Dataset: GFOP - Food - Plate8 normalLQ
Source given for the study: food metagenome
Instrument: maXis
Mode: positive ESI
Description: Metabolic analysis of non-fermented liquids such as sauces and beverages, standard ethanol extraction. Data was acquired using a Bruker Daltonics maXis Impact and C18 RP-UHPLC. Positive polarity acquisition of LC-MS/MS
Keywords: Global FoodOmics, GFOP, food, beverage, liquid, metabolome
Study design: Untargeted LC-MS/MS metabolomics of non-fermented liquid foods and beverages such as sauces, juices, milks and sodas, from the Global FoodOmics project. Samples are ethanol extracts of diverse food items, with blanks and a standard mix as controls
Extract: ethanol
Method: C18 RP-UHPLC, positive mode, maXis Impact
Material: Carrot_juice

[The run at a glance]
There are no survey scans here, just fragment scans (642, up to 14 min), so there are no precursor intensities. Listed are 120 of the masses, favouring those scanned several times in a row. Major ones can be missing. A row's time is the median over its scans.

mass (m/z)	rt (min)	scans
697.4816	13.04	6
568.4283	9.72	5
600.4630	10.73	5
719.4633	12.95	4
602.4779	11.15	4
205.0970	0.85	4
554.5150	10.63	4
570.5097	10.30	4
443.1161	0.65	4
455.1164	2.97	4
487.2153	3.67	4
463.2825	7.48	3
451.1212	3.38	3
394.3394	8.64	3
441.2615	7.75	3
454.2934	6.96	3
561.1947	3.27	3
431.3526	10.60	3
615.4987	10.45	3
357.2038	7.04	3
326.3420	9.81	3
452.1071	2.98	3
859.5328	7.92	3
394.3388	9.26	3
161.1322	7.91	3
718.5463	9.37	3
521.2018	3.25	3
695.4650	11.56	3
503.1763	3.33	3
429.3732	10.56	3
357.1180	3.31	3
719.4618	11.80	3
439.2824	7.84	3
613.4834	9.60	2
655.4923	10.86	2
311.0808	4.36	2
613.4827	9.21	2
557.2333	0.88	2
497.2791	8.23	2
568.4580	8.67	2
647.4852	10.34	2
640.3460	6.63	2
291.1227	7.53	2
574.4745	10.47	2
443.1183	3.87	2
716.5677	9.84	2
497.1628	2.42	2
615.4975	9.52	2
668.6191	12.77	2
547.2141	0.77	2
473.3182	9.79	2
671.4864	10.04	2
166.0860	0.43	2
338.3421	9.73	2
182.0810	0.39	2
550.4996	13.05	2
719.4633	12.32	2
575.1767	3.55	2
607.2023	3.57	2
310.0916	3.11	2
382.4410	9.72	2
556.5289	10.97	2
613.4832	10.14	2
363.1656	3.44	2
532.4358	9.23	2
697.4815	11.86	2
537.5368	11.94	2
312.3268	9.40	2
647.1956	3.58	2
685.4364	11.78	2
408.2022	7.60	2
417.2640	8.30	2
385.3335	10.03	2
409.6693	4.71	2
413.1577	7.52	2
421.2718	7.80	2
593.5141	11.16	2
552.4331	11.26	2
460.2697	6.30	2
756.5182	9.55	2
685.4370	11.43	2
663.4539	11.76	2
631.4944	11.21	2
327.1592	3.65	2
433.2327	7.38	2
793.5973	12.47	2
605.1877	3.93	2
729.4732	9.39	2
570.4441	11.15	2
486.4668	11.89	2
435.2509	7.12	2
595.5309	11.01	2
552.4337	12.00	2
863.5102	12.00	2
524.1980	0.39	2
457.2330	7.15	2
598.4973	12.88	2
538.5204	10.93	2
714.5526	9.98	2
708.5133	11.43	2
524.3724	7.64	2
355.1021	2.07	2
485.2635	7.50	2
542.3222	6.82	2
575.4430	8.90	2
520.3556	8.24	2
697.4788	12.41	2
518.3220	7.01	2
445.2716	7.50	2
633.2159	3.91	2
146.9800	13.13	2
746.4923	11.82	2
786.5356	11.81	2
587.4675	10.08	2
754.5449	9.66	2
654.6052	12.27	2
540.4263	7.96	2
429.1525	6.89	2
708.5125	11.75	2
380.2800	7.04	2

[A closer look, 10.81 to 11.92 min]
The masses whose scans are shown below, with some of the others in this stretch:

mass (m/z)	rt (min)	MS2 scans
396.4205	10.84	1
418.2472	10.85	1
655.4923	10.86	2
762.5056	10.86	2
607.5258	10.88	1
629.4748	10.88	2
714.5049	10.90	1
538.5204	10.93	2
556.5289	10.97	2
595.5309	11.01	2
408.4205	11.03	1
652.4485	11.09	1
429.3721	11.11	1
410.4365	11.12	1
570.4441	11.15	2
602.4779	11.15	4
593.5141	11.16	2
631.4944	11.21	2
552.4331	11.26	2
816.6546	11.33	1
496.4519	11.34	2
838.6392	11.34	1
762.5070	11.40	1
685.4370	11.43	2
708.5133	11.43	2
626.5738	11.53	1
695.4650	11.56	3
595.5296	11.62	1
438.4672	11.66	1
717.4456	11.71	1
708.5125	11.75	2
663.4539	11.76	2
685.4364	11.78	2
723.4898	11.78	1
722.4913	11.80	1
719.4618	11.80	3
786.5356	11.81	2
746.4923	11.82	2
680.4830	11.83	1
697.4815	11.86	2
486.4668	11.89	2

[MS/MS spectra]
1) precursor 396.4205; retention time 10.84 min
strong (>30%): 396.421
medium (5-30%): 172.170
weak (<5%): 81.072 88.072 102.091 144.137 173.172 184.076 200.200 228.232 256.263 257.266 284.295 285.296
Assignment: [M+H]+ of C26H53NO; a weak lead is N-octyloctadecanamide, CCCCCCCCCCCCCCCCCC(=O)NCCCCCCCC or something close to it. Class: Fatty Acyls.
Assigned peaks: 102.091 C5H12NO+ | 172.170 C10H22NO+ | 200.200 C12H26NO+ loss of C14H28 | 228.232 C14H30NO+ loss of C12H24 | 256.263 C16H34NO+ loss of C10H20 | 284.295 C18H38NO+ loss of C8H16 | 396.421 precursor
Ranked candidates for C26H53NO [M+H]+: N-octyloctadecanamide, CCCCCCCCCCCCCCCCCC(=O)NCCCCCCCC 13% | N-hexadecyldecanamide, CCCCCCCCCCCCCCCCNC(=O)CCCCCCCCC 12% | 16-methyl-N-octylheptadecanamide, CCCCCCCCNC(=O)CCCCCCCCCCCCCCC(C)C 7% | N,N-dioctyldecanamide, CCCCCCCCCC(=O)N(CCCCCCCC)CCCCCCCC 4% | something else 64%

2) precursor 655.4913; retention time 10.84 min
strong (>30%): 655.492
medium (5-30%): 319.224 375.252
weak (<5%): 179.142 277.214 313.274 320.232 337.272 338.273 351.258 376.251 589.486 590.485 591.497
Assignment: Ion C39H68NaO6+, likely [M+Na]+ of C39H68O6; structure open.
Assigned peaks: 277.214 C16H30NaO2+ | 313.274 C19H37O3+ | 319.224 C18H32NaO3+ | 655.492 precursor

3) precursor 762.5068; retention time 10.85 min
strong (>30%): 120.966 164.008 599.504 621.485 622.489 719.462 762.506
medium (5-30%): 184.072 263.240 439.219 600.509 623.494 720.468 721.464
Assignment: Ion formula C41H74NNaO8P+; adduct and structure open.
Assigned peaks: 164.008 C2H8NNaO4P+ | 599.504 C39H67O4+ loss of C2H7NNaO4P | 719.462 C39H69NaO8P+ loss of C2H5N | 720.468 C39H70NaO8P+• | 762.506 precursor

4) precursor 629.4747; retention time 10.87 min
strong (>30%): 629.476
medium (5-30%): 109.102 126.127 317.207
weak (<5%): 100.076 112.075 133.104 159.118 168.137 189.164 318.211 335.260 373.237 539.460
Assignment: By mass alone: 126.127 C8H16N+, 100.076 C5H10NO+.

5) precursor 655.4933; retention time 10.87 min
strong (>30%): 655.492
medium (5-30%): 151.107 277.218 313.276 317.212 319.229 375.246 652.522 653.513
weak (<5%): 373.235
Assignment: Ion formula probably C39H68NaO6+. This scan alone may not settle the call.

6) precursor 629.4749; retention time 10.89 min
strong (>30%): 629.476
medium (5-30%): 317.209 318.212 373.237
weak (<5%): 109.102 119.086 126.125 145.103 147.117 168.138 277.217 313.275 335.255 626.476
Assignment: By mass alone: 168.138 C10H18NO+, 147.117 C11H15+.

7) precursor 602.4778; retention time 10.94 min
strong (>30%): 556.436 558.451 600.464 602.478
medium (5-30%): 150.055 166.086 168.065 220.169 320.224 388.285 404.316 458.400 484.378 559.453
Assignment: Neutral losses: C2H6O to 556.436. Formula candidates: C37H64NO5+ 0.76. If C37H64NO5+: assigned ions: 558.451 C35H60NO4+, 556.436 C35H58NO4+, 484.378 C31H50NO3+, 458.400 C30H52NO2+, 404.316 C25H42NO3+, 388.285 C24H38NO3+, 220.169 C14H22NO+, 168.065 C8H10NO3+, 166.086 C9H12NO2+, 150.055 C8H8NO2+.

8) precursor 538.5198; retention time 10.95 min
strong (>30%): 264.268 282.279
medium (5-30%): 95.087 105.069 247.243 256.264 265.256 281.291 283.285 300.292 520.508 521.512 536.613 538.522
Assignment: [M+H]+ of Cer 18:1;O2/16:0, C34H67NO3 (rule-based lipid annotation).
Assigned peaks: 105.069 C8H9+ | 247.243 C18H31+ | 256.264 C16H34NO+ | 264.268 C18H34N+ | 282.279 C18H36NO+ | 520.508 C34H66NO2+ loss of H2O | 538.522 precursor

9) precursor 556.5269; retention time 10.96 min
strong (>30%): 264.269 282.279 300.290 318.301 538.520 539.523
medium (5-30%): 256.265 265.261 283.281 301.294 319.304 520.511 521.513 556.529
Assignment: Probably Cer 34:0;O3, C34H69NO4, as [M+H]+.
Assigned peaks: 282.279 C18H36NO+ | 300.290 C18H38NO2+ | 318.301 C18H40NO3+ | 538.520 C34H68NO3+ loss of H2O | 556.529 precursor

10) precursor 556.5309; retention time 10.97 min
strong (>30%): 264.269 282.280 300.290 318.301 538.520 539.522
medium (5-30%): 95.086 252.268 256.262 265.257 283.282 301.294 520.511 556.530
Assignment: Ion formula C34H70NO4+; adduct and structure open. Class: Sphingolipids.
Assigned peaks: 95.086 C7H11+ | 252.268 C17H34N+ | 256.262 C16H34NO+ | 264.269 C18H34N+ | 300.290 C18H38NO2+ | 538.520 C34H68NO3+ loss of H2O | 556.530 precursor

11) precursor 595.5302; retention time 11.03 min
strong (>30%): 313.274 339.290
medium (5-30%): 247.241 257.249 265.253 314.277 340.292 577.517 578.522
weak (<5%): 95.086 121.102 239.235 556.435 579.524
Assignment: Ion formula probably C37H71O5+.
Assigned peaks: 95.086 C7H11+ | 247.241 C18H31+ | 265.253 C18H33O+ | 313.274 C19H37O3+ | 339.290 C21H39O3+ | 577.517 C37H69O4+ loss of H2O

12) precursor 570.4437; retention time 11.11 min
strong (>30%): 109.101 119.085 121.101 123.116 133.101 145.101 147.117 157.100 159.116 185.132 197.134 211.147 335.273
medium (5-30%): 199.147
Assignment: By mass alone: 157.100 C12H13+, 147.117 C11H15+, 145.101 C11H13+, 133.101 C10H13+, 123.116 C9H15+, 121.101 C9H13+, 119.085 C9H11+, 109.101 C8H13+.

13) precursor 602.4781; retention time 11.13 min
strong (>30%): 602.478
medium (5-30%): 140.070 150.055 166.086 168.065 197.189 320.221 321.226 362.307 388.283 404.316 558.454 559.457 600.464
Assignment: Ion formula probably C37H64NO5+. This scan alone may not settle the call.
Assigned peaks: 140.070 C7H10NO2+ | 150.055 C8H8NO2+ | 166.086 C9H12NO2+ | 168.065 C8H10NO3+ | 197.189 C13H25O+ | 320.221 C19H30NO3+ | 388.283 C24H38NO3+ | 404.316 C25H42NO3+ loss of C12H22O2 | 602.478 precursor

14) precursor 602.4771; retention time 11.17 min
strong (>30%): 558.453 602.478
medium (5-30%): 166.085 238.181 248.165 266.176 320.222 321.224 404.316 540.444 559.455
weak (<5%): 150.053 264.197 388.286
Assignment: Ion formula probably C37H64NO5+. This scan alone may not settle the call.
Assigned peaks: 166.085 C9H12NO2+ | 238.181 C14H24NO2+ | 248.165 C15H22NO2+ | 320.222 C19H30NO3+ | 404.316 C25H42NO3+ loss of C12H22O2 | 558.453 C35H60NO4+ loss of C2H4O | 602.478 precursor

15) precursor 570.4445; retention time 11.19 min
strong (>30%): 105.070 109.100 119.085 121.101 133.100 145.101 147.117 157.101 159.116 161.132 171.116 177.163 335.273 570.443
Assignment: By mass alone: 171.116 C13H15+, 161.132 C12H17+, 159.116 C12H15+, 157.101 C12H13+, 147.117 C11H15+, 145.101 C11H13+, 133.100 C10H13+, 121.101 C9H13+, 119.085 C9H11+, 105.070 C8H9+.

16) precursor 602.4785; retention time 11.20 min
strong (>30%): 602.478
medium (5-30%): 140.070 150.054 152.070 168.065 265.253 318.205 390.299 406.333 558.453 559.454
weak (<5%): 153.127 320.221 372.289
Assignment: Ion formula probably C37H64NO5+. This scan alone may not settle the call.
Assigned peaks: 140.070 C7H10NO2+ | 150.054 C8H8NO2+ | 152.070 C8H10NO2+ | 153.127 C10H17O+ | 168.065 C8H10NO3+ | 265.253 C18H33O+ | 318.205 C19H28NO3+ | 320.221 C19H30NO3+ | 372.289 C24H38NO2+ | 390.299 C24H40NO3+ | 558.453 C35H60NO4+ loss of C2H4O | 602.478 precursor

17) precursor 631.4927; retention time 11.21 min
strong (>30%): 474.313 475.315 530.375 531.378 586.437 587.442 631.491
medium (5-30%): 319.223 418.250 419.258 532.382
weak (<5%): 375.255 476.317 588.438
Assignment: Ion formula probably C39H67O6+. The call may need more than this one scan. Much of the strong signal is not assigned to this ion.

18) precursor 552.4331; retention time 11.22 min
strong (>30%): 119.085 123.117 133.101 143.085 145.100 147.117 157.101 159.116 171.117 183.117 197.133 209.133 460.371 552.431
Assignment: By mass alone: 159.116 C12H15+, 157.101 C12H13+, 147.117 C11H15+, 143.085 C11H11+, 133.101 C10H13+, 123.117 C9H15+, 119.085 C9H11+.

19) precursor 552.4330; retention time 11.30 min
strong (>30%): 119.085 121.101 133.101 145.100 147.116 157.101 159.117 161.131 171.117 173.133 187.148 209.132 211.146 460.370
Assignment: By mass alone: 173.133 C13H17+, 171.117 C13H15+, 161.131 C12H17+, 159.117 C12H15+, 157.101 C12H13+, 145.100 C11H13+, 133.101 C10H13+, 121.101 C9H13+, 119.085 C9H11+.

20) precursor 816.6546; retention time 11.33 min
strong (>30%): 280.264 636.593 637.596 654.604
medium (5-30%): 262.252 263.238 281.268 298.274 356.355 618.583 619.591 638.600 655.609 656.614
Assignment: Tentatively the lipid HexCer 40:1;O4 (C46H89NO10, [M+H]+).
Assigned peaks: 262.252 C18H32N+ | 263.238 C18H31O+ | 280.264 C18H34NO+ | 298.274 C18H36NO2+ | 618.583 C40H76NO3+ loss of C6H14O7 | 636.593 C40H78NO4+ loss of C6H12O6 | 654.604 C40H80NO5+ loss of C6H10O5

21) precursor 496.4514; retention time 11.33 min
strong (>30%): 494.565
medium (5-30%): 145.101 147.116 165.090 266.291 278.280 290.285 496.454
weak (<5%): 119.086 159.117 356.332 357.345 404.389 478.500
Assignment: By mass alone: 147.116 C11H15+, 145.101 C11H13+.

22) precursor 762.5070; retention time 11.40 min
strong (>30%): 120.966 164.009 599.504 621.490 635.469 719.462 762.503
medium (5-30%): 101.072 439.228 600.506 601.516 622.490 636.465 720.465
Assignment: Ion formula C41H74NNaO8P+; adduct and structure open.

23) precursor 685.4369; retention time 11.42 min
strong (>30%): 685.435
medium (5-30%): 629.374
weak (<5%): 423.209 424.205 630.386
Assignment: Likely Tris(2,4-di-tert-butylphenyl)phosphate, CC(C)(C)c1ccc(OP(=O)(Oc2ccc(C(C)(C)C)cc2C(C)(C)C)Oc2ccc(C(C)(C)C)cc2C(C)(C)C)c(C(C)(C)C)c1 (C42H63O4P, [M+Na]+). This ion alone may not settle the call.
Assigned peaks: 423.209 C26H32O3P+ | 629.374 C38H55NaO4P+ loss of C4H8 | 685.435 precursor

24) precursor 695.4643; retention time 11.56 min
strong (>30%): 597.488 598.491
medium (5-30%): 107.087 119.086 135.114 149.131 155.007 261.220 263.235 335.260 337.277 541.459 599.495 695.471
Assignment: Ion formula probably C37H69NaO8P+. This scan alone may not settle the call.

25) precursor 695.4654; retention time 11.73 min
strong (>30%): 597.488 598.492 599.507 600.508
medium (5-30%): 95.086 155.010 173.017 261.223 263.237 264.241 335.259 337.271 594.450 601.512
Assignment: Ion formula probably C39H68O8P+.
Assigned peaks: 95.086 C7H11+ | 155.010 C3H8O5P+ | 263.237 C18H31O+ | 335.259 C21H35O3+ | 597.488 C39H65O4+ loss of H3PO4

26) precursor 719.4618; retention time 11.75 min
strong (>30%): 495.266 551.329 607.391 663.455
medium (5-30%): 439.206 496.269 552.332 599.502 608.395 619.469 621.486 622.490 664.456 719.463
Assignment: Ion formula probably C39H69NaO8P+. Much of the strong signal is not assigned to this ion.

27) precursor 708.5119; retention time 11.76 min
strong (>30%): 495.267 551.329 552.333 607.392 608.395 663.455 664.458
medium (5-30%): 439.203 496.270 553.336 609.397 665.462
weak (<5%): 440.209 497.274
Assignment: Neutral losses: C2H7N to 663.455. Formula candidates: C44H71NO4P+ 0.13.

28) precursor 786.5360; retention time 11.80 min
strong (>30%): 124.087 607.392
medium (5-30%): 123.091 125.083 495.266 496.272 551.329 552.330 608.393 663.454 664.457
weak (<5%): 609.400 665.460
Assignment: By mass alone: 124.087 C6H10N3+, 123.091 C7H11N2+.

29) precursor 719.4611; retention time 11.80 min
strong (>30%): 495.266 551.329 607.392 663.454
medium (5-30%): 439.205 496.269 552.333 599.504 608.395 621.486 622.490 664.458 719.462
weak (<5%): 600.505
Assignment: Ion formula probably C39H69NaO8P+. Much of the strong signal is not assigned to this ion.

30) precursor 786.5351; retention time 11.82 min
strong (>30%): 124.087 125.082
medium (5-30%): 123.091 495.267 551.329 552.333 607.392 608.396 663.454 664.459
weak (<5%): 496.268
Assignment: By mass alone: 125.082 C5H9N4+, 124.087 C6H10N3+, 123.091 C7H11N2+.

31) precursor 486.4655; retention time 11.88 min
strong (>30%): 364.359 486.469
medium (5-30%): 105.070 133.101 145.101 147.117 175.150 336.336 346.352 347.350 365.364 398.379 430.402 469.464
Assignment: Neutral losses: C4H8 to 430.402. By mass alone: 147.117 C11H15+, 145.101 C11H13+, 133.101 C10H13+, 105.070 C8H9+.

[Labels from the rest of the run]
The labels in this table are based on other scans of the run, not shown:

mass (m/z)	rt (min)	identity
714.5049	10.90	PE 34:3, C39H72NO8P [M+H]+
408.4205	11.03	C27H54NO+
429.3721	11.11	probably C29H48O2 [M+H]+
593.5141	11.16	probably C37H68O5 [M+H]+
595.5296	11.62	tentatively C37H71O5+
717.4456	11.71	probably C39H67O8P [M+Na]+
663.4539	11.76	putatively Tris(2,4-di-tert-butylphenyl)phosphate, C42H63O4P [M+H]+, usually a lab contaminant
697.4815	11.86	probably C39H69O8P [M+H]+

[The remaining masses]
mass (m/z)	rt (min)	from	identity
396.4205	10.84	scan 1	tentatively N-octyloctadecanamide or an isomer, C26H53NO [M+H]+, usually a lab contaminant
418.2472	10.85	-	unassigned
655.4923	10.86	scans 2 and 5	probably C39H68O6 [M+Na]+
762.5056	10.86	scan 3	C41H74NNaO8P+
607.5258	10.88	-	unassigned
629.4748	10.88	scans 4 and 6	unassigned
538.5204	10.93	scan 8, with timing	Cer 18:1;O2/16:0, C34H67NO3 [M+H]+, though it may just be [M+H-H2O]+ of the molecule that gives 556.5289 (likely Cer 34:0;O3)
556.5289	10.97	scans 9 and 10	likely Cer 34:0;O3, C34H69NO4 [M+H]+
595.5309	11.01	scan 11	tentatively C37H71O5+
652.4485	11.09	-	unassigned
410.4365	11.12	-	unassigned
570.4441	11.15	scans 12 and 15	unassigned
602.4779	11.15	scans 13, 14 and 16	tentatively C37H64NO5+
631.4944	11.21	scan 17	tentatively C39H67O6+ (the spectrum may be mixed)
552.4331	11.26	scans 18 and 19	unassigned
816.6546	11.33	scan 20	tentatively HexCer 40:1;O4, C46H89NO10 [M+H]+
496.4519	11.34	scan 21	unassigned
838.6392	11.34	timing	probably [M+Na]+ of the molecule that gives 816.6546 (tentatively HexCer 40:1;O4)
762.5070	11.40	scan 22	probably C41H74NNaO8P+
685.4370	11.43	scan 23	likely Tris(2,4-di-tert-butylphenyl)phosphate, C42H63O4P [M+Na]+, usually a lab contaminant
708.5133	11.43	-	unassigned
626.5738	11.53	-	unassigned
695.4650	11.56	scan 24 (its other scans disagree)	tentatively C37H69NaO8P+
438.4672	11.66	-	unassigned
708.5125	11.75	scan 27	unassigned
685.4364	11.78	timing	probably [M+Na]+ of the molecule that gives 663.4539 (putatively Tris(2,4-di-tert-butylphenyl)phosphate), usually a lab contaminant
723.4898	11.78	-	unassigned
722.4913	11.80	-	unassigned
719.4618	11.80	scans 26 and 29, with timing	probably [M+Na]+ of the molecule that gives 697.4815 (C39H69O8P)
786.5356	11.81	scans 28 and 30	unassigned
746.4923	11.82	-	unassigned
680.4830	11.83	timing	probably [M+NH4]+ of the molecule that gives 663.4539 (putatively Tris(2,4-di-tert-butylphenyl)phosphate), usually a lab contaminant
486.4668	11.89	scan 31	unassigned

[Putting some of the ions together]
- At 11.33 min, 2 masses probably come from one molecule, tentatively HexCer 40:1;O4 (C46H89NO10): 816.6546 [M+H]+ and 838.6392 [M+Na]+.
- At 11.76 min, 3 masses probably come from one molecule, putatively Tris(2,4-di-tert-butylphenyl)phosphate (C42H63O4P), usually a lab contaminant: 663.4539 [M+H]+, 685.4364 [M+Na]+ and 680.4830 [M+NH4]+.
- At 11.86 min, 2 masses probably come from one molecule, C39H69O8P: 697.4815 [M+H]+ and 719.4618 [M+Na]+.